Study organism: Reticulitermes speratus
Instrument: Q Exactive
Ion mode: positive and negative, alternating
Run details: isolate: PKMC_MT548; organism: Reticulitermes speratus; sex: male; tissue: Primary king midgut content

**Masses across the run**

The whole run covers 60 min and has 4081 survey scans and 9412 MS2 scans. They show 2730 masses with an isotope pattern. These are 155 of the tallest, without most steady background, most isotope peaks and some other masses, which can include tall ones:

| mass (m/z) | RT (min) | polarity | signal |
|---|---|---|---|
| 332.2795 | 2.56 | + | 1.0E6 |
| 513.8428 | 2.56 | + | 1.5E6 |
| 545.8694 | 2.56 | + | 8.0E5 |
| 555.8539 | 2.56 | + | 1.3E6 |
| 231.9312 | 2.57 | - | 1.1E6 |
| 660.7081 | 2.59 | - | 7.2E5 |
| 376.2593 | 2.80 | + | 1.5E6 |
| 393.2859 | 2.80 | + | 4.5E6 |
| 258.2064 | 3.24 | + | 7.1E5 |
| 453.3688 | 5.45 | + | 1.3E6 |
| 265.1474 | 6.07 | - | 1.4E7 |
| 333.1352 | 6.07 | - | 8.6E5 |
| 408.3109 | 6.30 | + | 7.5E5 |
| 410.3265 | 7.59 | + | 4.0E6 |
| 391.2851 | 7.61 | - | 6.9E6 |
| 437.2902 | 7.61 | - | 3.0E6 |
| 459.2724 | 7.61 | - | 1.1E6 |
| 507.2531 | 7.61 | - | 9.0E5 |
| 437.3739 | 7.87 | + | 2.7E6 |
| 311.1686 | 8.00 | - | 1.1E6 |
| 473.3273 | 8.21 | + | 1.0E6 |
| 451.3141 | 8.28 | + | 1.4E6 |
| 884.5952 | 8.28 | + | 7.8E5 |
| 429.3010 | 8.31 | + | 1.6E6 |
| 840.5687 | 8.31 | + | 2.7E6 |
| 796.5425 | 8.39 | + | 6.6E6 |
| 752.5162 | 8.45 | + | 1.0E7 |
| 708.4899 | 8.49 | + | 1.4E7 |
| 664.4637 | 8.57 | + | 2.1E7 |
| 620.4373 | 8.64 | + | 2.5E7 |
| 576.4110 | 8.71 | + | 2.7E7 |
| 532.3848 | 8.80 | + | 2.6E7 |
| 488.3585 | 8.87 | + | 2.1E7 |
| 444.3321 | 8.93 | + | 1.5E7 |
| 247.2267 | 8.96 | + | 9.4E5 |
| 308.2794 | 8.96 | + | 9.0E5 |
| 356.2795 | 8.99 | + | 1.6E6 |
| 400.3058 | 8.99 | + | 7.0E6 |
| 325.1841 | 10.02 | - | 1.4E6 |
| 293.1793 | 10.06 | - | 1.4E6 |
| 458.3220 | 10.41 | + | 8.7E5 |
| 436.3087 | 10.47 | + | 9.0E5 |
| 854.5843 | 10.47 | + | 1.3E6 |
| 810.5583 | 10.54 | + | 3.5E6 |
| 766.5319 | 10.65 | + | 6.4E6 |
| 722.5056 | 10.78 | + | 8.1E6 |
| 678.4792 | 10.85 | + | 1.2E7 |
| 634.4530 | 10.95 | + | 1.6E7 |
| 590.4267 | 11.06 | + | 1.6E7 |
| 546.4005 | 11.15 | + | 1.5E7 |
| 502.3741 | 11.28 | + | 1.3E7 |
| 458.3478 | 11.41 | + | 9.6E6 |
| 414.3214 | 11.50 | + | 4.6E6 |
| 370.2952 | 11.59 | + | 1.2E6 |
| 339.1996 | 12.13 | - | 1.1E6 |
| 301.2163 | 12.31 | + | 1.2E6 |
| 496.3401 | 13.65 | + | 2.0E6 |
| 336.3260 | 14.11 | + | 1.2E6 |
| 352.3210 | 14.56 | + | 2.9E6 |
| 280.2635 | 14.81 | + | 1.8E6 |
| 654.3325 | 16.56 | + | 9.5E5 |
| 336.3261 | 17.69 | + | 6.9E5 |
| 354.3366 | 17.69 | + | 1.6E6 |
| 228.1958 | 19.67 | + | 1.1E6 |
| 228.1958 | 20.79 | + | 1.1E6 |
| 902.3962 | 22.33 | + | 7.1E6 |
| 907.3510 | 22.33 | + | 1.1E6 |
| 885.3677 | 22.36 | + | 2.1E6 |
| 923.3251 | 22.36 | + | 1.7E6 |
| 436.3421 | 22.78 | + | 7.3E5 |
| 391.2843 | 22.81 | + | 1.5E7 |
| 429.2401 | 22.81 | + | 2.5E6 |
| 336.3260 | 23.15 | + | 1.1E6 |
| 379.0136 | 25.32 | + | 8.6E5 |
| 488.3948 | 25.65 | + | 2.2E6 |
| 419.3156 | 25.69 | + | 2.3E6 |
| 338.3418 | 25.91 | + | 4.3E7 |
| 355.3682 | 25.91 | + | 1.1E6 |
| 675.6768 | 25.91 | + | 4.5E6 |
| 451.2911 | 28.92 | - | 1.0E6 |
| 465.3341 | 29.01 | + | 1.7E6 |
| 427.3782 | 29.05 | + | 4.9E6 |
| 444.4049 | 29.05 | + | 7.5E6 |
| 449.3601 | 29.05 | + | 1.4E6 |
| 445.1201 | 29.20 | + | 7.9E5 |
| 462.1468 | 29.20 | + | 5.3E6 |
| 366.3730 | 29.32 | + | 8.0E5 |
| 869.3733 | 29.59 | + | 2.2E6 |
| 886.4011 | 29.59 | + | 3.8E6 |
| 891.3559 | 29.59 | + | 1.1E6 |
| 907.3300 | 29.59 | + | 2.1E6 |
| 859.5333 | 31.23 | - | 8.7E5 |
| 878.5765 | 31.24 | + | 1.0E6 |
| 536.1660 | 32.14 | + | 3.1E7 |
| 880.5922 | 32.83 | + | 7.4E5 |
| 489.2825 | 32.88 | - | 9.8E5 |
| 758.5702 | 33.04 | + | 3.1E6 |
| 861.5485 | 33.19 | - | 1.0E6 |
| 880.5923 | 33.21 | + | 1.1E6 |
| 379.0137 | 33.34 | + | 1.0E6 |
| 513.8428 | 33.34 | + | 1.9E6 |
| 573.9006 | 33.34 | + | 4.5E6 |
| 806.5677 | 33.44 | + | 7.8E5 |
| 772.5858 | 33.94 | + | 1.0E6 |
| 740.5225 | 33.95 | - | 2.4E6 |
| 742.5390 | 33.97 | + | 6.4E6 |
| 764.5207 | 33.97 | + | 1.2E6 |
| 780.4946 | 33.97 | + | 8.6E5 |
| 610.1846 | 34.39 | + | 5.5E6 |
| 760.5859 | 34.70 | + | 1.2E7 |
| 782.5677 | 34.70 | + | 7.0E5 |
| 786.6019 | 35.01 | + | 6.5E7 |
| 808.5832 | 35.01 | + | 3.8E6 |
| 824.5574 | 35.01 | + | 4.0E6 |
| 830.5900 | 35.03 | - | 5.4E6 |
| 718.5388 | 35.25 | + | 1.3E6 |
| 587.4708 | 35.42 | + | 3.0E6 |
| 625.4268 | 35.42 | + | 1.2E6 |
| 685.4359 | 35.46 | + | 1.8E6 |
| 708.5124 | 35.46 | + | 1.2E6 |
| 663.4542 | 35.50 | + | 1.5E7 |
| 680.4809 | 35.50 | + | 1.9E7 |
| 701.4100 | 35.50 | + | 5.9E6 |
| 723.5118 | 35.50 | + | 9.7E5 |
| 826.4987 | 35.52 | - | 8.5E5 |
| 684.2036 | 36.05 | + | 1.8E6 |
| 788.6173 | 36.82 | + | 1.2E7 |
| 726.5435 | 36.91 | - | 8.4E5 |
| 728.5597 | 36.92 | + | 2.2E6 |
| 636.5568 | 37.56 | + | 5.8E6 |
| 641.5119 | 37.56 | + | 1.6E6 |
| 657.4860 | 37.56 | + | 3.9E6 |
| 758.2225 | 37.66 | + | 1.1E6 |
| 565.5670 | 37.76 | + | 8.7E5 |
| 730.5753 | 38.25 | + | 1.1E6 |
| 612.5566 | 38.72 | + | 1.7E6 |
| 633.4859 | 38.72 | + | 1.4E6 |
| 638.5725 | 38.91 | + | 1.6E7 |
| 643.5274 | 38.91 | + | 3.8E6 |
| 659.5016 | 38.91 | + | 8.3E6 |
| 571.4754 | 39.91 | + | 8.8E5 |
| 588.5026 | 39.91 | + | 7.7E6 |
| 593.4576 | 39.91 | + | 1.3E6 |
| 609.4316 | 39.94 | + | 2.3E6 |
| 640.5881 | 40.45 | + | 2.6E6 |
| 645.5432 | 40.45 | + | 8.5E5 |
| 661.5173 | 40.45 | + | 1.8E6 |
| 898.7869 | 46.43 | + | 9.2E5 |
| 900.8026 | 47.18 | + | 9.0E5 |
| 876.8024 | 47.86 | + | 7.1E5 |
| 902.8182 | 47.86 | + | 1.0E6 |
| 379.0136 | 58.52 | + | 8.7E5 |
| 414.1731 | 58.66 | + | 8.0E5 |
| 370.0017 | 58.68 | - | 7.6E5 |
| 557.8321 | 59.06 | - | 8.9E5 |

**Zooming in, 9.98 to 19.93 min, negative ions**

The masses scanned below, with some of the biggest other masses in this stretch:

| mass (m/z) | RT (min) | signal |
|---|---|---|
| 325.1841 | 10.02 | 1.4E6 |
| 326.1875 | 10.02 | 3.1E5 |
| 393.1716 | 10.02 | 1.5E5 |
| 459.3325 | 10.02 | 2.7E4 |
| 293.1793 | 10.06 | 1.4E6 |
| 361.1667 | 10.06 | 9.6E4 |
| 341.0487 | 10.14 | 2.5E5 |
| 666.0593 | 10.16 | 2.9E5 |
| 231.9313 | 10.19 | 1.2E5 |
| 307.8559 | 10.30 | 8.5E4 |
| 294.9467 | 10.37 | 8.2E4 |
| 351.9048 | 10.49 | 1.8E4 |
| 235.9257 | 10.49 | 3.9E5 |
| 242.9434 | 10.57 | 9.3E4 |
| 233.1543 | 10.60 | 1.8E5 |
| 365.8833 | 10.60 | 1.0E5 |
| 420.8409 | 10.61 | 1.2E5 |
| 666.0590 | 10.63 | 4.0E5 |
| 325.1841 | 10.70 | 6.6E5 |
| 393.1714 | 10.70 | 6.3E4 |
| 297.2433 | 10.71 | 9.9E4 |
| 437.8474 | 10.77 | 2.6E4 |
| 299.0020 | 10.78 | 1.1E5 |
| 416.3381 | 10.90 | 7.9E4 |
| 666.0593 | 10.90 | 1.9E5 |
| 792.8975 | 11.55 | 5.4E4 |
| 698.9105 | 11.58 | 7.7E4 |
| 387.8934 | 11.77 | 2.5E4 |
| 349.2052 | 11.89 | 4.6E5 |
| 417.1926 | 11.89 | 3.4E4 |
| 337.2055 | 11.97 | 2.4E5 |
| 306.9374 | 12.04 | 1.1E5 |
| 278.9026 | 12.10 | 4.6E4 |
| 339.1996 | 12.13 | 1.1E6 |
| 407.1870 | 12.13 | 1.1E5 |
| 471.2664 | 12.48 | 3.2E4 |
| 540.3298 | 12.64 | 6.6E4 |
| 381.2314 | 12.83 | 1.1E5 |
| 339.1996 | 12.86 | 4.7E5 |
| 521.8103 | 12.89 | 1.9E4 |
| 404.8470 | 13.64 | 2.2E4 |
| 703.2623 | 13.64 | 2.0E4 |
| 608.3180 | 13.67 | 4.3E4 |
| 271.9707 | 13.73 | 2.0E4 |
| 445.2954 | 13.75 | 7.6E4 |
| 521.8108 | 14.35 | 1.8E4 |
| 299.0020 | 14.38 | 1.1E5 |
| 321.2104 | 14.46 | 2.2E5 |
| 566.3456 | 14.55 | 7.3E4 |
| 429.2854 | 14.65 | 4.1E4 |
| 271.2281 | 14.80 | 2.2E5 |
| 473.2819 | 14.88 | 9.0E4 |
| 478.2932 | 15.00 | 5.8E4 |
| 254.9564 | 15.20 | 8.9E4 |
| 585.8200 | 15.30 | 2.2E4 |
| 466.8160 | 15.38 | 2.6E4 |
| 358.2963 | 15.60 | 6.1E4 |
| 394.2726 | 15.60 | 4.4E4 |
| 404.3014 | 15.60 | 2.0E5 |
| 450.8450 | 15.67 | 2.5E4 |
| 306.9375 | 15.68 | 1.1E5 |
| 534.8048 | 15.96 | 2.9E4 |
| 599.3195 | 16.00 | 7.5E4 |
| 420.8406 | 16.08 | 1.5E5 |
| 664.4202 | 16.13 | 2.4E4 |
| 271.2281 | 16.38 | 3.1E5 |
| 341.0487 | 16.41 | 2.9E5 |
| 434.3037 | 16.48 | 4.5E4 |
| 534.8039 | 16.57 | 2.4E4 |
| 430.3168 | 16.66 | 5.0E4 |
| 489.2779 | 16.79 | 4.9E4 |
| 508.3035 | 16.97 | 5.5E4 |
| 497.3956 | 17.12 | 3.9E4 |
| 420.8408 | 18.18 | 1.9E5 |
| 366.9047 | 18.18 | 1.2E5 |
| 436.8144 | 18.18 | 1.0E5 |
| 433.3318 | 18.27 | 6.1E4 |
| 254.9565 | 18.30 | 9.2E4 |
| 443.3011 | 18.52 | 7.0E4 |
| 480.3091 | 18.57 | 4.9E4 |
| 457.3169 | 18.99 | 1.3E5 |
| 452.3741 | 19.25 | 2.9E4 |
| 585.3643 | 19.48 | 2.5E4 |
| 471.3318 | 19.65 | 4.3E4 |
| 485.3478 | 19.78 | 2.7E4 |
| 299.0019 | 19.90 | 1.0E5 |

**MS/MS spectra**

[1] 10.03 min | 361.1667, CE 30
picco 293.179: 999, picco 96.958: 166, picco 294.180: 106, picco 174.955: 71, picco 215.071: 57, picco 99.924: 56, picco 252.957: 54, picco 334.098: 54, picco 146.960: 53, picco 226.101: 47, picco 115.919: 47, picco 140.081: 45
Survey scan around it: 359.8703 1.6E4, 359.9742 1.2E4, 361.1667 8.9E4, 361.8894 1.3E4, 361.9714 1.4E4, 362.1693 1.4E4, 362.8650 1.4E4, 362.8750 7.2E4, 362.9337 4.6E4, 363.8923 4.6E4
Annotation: Ion C15H30NaO6S-, likely [M-H+HCOONa]- of C14H30O4S; structure open. Confidence 0.70. Class: Organic sulfuric acids and derivatives. Another ion of the same compound would help confirm this.
Peaks: 293.179: C14H29O4S-

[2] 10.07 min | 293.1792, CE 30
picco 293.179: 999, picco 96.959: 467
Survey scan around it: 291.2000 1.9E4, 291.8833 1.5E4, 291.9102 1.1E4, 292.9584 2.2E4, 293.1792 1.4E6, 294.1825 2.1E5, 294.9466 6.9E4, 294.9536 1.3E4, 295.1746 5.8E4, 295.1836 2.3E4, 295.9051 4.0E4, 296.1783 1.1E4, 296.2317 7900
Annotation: Comes out with scan 1, and the two masses fit one molecule, C14H30O4S, as [M-H+HCOONa]- there and [M-H]- here. That would make the ion C14H29O4S-.

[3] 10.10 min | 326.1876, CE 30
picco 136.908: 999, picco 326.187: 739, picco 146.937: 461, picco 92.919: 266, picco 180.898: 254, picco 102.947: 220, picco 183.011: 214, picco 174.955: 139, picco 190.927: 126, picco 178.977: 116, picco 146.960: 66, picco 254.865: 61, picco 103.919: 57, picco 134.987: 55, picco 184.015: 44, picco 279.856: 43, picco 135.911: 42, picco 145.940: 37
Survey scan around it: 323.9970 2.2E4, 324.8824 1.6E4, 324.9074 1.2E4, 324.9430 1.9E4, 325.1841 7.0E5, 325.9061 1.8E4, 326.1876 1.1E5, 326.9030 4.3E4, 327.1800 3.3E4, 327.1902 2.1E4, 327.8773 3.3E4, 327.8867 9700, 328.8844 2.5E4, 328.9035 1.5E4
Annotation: Best ion formula, uncertain: C18H29O3S-. The selected precursor is its M+1 isotope peak.

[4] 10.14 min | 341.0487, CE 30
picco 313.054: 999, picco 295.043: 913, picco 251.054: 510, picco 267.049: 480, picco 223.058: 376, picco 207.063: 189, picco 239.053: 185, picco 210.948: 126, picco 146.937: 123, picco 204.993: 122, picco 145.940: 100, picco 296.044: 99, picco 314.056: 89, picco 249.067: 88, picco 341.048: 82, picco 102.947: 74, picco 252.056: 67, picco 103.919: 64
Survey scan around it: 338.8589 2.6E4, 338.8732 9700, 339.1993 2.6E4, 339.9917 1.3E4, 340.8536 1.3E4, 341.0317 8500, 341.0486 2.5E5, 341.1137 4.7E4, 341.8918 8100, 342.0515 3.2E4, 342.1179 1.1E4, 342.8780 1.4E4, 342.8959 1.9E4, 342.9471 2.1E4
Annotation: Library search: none. Tentative formulas, best first: C10H17N2O7S2- 0.52. Assuming C10H17N2O7S2-: fragment formulas: 313.054 C9H17N2O6S2-, 295.043 C9H15N2O5S2-, 267.049 C8H15N2O4S2-, 251.054 C8H15N2O3S2-, 239.053 C7H15N2O3S2-, 204.993 C5H5N2O5S-. Precursor loses CO to 313.054, CH2O2 to 295.043, C2H2O3 to 267.049.

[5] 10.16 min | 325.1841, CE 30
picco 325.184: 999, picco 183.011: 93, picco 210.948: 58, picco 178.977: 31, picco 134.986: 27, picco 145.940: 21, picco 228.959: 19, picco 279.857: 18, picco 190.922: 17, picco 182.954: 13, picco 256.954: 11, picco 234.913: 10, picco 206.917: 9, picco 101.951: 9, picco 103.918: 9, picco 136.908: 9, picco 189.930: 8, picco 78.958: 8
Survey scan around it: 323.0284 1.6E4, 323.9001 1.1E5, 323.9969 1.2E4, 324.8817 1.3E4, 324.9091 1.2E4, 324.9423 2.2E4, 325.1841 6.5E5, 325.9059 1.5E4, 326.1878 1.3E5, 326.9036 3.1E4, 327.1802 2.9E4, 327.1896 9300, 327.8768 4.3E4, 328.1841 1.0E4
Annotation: Best ion formula, uncertain: C18H29O3S-.

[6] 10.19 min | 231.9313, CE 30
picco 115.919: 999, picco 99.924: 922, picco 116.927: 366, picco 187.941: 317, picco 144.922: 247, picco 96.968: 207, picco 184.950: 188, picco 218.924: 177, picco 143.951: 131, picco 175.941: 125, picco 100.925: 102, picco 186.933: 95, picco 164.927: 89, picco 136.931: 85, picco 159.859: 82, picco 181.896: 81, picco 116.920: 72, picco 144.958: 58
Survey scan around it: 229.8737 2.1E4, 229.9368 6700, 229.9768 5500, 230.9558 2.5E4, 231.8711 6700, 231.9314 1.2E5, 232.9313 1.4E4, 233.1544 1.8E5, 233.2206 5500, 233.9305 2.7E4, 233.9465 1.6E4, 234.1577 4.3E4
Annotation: Reads as inorganic or metal-containing ion. Confidence 0.80.

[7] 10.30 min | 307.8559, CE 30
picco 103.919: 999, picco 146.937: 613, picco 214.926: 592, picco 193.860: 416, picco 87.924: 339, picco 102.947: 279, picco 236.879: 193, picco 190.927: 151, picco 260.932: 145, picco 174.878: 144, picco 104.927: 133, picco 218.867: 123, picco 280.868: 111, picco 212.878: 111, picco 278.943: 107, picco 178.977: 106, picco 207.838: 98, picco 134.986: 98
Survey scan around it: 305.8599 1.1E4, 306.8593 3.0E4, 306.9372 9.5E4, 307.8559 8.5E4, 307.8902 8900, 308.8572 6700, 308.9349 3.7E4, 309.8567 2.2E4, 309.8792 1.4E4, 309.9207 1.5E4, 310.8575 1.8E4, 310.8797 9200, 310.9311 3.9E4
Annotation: Reads as inorganic or metal-containing ion. Confidence 0.80.

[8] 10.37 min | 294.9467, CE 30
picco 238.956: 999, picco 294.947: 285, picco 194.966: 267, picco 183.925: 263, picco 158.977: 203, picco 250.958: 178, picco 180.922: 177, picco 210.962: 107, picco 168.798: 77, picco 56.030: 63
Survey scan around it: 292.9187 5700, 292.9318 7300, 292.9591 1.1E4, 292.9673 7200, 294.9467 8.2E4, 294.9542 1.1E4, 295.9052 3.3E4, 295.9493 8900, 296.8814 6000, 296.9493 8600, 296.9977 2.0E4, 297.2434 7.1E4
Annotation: Reads as inorganic or metal-containing ion. Confidence 0.80.

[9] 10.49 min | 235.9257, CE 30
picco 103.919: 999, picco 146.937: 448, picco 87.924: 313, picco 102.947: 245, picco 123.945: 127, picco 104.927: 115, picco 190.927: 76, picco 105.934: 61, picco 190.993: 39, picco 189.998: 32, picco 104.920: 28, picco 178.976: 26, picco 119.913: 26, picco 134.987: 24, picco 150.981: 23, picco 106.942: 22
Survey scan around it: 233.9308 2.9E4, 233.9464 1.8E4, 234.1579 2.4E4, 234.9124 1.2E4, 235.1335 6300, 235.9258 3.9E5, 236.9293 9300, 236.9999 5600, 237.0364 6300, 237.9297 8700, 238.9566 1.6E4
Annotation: Reads as inorganic or metal-containing ion. Confidence 0.80.

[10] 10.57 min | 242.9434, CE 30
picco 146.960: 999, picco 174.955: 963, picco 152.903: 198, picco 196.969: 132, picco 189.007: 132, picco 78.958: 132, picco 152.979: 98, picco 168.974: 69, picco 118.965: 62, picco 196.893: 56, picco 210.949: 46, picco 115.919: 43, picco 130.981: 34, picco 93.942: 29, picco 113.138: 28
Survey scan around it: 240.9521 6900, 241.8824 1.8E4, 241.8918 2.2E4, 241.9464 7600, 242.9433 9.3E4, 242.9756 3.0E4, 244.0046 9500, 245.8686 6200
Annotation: Reads as inorganic or metal-containing ion. Confidence 0.80.

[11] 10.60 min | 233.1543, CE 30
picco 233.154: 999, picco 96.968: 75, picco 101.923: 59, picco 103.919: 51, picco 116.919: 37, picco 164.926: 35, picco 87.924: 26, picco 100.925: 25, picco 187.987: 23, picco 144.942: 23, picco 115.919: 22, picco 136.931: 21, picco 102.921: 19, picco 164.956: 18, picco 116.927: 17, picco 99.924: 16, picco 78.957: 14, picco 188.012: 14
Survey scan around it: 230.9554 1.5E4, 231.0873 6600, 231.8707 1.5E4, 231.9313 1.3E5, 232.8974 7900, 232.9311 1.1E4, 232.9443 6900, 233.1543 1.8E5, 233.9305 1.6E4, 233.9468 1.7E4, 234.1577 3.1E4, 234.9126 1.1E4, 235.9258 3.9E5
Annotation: Reads as inorganic or metal-containing ion. Confidence 0.80.

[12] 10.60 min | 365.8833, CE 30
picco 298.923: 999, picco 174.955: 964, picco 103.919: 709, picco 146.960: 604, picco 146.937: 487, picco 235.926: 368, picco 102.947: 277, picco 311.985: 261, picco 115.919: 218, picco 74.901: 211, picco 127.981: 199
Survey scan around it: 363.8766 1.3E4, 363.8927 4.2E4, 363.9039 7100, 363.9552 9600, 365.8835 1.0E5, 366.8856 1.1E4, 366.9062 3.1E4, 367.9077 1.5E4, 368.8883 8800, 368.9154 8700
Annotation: Reads as inorganic or metal-containing ion. Confidence 0.80.

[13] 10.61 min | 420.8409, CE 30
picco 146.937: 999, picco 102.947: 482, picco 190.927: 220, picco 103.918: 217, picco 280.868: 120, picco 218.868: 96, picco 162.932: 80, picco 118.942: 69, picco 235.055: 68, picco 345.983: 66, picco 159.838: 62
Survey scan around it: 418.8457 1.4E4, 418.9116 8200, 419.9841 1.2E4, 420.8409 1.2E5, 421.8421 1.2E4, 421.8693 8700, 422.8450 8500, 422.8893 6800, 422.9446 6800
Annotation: Reads as inorganic or metal-containing ion. Confidence 0.80.

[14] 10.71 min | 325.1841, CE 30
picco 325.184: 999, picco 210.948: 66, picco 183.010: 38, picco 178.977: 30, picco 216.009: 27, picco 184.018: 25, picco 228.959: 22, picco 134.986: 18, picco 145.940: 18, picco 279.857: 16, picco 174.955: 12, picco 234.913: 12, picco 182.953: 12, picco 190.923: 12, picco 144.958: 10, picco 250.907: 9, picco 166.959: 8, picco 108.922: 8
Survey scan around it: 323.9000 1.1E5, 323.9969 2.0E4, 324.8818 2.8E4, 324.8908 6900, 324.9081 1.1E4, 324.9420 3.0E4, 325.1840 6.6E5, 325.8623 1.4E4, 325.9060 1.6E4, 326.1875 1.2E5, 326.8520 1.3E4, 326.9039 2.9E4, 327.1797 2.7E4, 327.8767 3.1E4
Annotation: Best ion formula, uncertain: C18H29O3S-.

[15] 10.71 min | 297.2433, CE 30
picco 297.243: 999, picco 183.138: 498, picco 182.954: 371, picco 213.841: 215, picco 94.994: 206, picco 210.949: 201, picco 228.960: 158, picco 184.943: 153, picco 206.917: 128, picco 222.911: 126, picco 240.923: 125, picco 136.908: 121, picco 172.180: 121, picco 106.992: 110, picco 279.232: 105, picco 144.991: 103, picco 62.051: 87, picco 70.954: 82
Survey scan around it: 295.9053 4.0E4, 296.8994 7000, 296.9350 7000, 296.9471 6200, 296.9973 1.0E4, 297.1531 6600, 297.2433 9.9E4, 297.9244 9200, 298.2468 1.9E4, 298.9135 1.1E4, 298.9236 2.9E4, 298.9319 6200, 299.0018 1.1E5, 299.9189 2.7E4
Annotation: Best ion formula, uncertain: C18H33O3-. Some main peaks are unassigned, so the spectrum may be mixed.

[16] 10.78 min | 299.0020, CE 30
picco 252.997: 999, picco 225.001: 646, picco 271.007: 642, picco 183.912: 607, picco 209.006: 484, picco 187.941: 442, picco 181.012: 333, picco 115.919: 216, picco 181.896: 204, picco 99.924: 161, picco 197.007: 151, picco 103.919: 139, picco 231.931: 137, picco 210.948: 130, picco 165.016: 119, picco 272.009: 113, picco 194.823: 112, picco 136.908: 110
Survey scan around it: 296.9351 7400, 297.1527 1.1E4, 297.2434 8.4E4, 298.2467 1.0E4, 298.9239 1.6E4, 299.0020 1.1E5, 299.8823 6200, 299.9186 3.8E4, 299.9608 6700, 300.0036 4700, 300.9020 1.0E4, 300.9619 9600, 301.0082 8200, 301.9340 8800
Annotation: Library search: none. No formula scored well. Precursor loses CO to 271.007, CH2O2 to 252.997, C2H2O3 to 225.001.

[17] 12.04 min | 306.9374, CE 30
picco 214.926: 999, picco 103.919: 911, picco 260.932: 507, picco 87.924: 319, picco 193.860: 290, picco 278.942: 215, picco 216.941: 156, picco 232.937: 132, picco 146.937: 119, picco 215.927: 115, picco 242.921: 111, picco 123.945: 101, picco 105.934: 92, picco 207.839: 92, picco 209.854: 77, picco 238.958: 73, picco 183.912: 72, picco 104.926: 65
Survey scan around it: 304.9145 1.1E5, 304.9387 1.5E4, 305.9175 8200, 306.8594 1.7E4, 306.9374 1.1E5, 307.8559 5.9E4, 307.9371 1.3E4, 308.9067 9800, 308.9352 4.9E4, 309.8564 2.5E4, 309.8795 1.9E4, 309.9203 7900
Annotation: Reads as inorganic or metal-containing ion. Confidence 0.80.

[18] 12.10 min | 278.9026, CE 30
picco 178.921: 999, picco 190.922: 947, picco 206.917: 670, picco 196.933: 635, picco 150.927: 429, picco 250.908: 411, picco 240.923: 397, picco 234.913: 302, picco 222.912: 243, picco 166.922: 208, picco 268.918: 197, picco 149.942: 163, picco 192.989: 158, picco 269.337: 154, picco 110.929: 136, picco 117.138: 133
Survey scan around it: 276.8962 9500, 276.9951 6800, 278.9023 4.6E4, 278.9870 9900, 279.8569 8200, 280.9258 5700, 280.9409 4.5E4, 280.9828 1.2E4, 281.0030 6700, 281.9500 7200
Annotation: Reads as inorganic or metal-containing ion. Confidence 0.80.

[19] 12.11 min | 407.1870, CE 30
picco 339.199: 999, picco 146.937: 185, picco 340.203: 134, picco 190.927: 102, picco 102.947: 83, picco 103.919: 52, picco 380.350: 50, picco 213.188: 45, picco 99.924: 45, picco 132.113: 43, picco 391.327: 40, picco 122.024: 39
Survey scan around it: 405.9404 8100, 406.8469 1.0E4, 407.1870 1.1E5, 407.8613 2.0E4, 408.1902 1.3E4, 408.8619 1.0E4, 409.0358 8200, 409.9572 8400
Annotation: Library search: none. Tentative formulas, best first: C22H28FO6- 0.10.

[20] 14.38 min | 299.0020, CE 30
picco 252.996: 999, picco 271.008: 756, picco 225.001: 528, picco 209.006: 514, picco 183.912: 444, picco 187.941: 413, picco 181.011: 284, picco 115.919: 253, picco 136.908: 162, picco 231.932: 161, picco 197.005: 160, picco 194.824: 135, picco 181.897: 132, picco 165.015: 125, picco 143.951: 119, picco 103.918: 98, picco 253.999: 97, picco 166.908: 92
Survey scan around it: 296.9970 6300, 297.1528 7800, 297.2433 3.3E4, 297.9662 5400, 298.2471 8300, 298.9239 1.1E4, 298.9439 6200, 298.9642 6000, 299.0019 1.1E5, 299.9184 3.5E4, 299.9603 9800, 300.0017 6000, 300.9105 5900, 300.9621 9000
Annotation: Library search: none. No formula scored well. Precursor loses CO to 271.008, CH2O2 to 252.996.

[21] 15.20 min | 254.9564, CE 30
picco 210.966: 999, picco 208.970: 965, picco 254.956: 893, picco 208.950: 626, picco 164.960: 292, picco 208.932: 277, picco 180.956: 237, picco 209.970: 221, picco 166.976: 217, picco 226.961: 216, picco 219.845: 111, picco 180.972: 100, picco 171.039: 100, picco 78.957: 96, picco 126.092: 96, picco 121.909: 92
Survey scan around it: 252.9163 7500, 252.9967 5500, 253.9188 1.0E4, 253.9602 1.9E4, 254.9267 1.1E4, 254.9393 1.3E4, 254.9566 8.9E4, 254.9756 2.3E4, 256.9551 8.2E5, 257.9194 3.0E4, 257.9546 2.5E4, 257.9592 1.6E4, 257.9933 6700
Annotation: Reads as inorganic or metal-containing ion. Confidence 0.80.

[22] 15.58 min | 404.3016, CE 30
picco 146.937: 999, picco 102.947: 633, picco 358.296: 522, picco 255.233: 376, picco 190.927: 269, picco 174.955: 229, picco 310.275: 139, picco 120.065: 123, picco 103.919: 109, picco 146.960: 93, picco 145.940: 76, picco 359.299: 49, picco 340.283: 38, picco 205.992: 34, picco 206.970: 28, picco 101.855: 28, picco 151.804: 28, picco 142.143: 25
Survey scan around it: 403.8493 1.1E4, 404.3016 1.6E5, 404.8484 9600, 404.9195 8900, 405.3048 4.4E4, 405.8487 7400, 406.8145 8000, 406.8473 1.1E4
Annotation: Best ion formula, uncertain: C21H42NO6-. Some main peaks are unassigned, so the spectrum may be mixed.

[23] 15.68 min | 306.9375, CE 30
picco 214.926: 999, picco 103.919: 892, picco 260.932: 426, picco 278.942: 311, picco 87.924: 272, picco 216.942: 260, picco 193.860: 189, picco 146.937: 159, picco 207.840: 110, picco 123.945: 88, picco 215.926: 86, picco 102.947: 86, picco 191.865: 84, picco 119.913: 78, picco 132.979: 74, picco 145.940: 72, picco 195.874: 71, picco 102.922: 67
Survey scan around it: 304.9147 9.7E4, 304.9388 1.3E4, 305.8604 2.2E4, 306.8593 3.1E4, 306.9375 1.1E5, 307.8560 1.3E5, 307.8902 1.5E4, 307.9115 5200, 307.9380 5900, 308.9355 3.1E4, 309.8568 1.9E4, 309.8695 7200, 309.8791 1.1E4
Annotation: Reads as inorganic or metal-containing ion. Confidence 0.80.

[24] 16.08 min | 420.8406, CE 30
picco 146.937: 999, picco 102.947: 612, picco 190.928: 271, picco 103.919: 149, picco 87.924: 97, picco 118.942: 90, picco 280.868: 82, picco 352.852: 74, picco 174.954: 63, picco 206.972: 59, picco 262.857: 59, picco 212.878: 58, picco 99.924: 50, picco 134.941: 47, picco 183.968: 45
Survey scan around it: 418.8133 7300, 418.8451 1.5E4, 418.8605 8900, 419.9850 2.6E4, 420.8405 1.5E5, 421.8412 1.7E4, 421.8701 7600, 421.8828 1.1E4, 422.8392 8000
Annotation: Reads as inorganic or metal-containing ion. Confidence 0.80.

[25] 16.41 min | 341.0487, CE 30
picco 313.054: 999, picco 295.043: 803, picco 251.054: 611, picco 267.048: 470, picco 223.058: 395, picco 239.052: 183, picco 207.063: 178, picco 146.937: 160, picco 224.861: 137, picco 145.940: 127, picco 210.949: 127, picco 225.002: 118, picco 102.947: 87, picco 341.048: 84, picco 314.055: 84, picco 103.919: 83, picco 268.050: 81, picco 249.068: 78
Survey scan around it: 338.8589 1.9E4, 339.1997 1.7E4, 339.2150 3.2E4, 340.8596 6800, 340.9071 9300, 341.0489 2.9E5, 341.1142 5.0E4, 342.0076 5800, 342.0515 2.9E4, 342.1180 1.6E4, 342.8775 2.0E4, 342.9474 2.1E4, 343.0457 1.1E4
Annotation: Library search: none. Tentative formulas, best first: C10H17N2O7S2- 0.52. Assuming C10H17N2O7S2-: peaks explained: 313.054 C9H17N2O6S2-, 295.043 C9H15N2O5S2-, 267.048 C8H15N2O4S2-, 251.054 C8H15N2O3S2-, 225.002 C5H9N2O4S2-, 210.949 C3H3N2O5S2-. Precursor loses CO to 313.054, C2H2O3 to 267.048.

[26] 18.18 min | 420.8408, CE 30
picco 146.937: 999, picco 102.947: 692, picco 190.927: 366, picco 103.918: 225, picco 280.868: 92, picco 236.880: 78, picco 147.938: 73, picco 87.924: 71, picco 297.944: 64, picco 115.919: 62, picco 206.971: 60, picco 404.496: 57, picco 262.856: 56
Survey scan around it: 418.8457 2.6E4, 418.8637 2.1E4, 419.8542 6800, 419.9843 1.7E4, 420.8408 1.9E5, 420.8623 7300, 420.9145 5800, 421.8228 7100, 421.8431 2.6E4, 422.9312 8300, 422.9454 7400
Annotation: Reads as inorganic or metal-containing ion. Confidence 0.80.

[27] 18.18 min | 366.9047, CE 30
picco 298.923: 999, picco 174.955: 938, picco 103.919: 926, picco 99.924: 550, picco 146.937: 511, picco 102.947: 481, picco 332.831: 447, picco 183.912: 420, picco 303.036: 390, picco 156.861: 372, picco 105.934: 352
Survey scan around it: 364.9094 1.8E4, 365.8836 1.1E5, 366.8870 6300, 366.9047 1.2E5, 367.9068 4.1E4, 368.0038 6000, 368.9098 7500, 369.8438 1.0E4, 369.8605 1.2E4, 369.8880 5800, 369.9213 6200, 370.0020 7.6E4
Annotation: Reads as inorganic or metal-containing ion. Confidence 0.65.

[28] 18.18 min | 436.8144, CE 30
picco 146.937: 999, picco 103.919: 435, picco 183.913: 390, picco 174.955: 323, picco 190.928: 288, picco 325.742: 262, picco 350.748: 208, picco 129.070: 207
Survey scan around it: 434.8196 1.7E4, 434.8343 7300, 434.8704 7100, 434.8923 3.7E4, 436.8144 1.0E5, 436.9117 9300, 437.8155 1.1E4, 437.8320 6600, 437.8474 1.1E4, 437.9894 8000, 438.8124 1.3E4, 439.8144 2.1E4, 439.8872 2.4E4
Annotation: Reads as inorganic or metal-containing ion. Confidence 0.65.

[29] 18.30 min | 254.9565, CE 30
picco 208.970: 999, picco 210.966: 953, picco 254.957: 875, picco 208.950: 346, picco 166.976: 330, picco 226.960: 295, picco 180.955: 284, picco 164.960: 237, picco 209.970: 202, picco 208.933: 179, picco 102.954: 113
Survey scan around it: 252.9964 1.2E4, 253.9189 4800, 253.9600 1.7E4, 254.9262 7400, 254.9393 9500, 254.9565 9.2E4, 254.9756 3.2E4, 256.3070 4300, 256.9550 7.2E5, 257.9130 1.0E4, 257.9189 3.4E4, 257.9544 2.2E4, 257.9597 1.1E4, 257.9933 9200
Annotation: Reads as inorganic or metal-containing ion. Confidence 0.80.

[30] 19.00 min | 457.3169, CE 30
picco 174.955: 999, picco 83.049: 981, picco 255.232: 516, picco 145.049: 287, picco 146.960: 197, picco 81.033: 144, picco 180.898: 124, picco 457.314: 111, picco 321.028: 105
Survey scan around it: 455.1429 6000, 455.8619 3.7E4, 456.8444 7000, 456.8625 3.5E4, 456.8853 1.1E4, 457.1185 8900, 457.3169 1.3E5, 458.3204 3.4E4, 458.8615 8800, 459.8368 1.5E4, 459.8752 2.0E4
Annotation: Best ion formula, uncertain: C25H45O7-. Some main peaks are unassigned, so the spectrum may be mixed.

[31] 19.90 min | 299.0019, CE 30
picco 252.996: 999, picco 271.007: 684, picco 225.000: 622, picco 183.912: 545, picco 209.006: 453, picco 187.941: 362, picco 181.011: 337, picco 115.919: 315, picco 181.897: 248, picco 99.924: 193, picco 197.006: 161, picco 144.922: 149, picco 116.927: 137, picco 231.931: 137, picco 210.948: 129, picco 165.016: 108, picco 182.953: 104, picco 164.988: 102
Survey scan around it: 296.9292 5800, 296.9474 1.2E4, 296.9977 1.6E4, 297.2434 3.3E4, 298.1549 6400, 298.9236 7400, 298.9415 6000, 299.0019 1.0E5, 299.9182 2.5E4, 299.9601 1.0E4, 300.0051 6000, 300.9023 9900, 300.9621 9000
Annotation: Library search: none. No formula scored well. Precursor loses CO to 271.007, CH2O2 to 252.996.

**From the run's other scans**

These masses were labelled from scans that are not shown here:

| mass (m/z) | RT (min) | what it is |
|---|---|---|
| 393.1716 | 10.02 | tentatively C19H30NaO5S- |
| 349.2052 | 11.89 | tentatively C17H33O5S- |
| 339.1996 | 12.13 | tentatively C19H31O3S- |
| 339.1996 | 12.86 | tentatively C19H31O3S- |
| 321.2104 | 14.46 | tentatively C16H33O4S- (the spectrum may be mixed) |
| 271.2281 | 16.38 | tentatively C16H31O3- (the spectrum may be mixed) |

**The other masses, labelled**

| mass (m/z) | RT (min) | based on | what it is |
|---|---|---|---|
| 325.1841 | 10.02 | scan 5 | tentatively C18H29O3S- |
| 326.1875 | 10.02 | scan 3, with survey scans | probably an isotope peak of 325.1841 |
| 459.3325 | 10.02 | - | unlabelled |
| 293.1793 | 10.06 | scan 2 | probably C14H30O4S [M-H]- |
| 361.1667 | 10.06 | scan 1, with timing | probably [M-H+HCOONa]- of the molecule that gives 293.1793 (C14H30O4S) |
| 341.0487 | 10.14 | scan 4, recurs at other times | unlabelled (perhaps background, or a peak's tail) |
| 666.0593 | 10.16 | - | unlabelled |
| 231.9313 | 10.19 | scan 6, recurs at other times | probably an inorganic or metal-containing ion (perhaps background, or a peak's tail) |
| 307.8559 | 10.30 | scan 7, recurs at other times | probably an inorganic or metal-containing ion (perhaps background, or a peak's tail) |
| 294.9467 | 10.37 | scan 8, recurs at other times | probably an inorganic or metal-containing ion (perhaps background, or a peak's tail) |
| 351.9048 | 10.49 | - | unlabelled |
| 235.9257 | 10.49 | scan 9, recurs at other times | probably an inorganic or metal-containing ion (perhaps background, or a peak's tail) |
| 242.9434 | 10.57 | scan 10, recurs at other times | probably an inorganic or metal-containing ion (perhaps background, or a peak's tail) |
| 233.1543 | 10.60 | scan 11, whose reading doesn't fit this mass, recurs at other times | unlabelled (perhaps background, or a peak's tail) |
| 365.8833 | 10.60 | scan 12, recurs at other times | probably an inorganic or metal-containing ion (perhaps background, or a peak's tail) |
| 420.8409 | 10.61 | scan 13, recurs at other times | probably an inorganic or metal-containing ion (perhaps background, or a peak's tail) |
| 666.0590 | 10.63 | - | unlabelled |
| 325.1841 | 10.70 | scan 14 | tentatively C18H29O3S- |
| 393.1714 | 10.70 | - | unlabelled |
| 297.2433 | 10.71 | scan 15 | tentatively C18H33O3- (the spectrum may be mixed) |
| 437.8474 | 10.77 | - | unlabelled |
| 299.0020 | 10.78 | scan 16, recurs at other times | unlabelled (perhaps background, or a peak's tail) |
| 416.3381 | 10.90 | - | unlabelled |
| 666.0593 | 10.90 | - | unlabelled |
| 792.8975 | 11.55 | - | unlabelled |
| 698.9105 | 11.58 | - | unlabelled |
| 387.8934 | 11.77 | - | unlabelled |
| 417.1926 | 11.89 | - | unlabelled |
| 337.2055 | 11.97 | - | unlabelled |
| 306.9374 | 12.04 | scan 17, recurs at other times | probably an inorganic or metal-containing ion (perhaps background, or a peak's tail) |
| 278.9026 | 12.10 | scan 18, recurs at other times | probably an inorganic or metal-containing ion (perhaps background, or a peak's tail) |
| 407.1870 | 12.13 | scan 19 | unlabelled |
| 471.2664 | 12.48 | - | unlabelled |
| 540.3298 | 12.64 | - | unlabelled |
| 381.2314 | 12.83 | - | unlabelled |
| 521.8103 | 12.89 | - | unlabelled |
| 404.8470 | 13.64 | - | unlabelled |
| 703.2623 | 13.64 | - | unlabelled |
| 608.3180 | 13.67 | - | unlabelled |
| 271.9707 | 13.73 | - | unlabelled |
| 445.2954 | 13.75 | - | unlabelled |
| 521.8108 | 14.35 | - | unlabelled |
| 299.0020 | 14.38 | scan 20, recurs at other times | unlabelled (perhaps background, or a peak's tail) |
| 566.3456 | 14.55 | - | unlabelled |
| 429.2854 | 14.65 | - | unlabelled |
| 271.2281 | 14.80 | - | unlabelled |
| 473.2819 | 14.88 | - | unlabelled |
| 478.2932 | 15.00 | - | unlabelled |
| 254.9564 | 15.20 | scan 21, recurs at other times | probably an inorganic or metal-containing ion (perhaps background, or a peak's tail) |
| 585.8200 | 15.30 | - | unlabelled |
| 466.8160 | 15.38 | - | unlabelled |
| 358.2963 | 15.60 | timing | probably [M-H]- of the molecule that gives 404.3014 (tentatively C20H41NO4) |
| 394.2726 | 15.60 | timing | probably [M+Cl]- of the molecule that gives 404.3014 (tentatively C20H41NO4) |
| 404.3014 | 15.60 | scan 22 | tentatively C21H42NO6- (the spectrum may be mixed), which with 358.2963 and 394.2726 fits [M+HCOO]- of C20H41NO4 |
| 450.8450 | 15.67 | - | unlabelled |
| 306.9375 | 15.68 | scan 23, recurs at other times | probably an inorganic or metal-containing ion (perhaps background, or a peak's tail) |
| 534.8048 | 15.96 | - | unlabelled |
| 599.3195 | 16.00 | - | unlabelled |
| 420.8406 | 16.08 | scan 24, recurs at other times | probably an inorganic or metal-containing ion (perhaps background, or a peak's tail) |
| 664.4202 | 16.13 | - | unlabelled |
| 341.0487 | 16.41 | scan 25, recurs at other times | unlabelled (perhaps background, or a peak's tail) |
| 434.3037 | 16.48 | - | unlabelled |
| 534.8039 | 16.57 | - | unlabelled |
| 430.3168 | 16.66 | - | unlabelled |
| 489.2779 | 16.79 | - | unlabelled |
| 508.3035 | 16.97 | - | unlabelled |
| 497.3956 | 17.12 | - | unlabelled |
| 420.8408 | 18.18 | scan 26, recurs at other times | probably an inorganic or metal-containing ion (perhaps background, or a peak's tail) |
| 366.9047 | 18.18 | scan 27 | probably an inorganic or metal-containing ion |
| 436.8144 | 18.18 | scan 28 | probably an inorganic or metal-containing ion |
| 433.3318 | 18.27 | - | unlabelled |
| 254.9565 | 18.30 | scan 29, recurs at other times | probably an inorganic or metal-containing ion (perhaps background, or a peak's tail) |
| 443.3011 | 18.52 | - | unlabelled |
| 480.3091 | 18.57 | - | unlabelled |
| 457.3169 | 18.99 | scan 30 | tentatively C25H45O7- (the spectrum may be mixed) |
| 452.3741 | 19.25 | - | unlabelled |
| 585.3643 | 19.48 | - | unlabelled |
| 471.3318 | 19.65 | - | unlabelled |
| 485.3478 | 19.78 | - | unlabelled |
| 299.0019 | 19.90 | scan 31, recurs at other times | unlabelled (perhaps background, or a peak's tail) |

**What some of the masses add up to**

- At 10.06 min, 2 masses probably come from one molecule, C14H30O4S: 293.1793 [M-H]- and 361.1667 [M-H+HCOONa]-.
- At 15.60 min, 3 masses probably come from one molecule, C20H41NO4: 404.3014 [M+HCOO]-, 358.2963 [M-H]- and 394.2726 [M+Cl]-.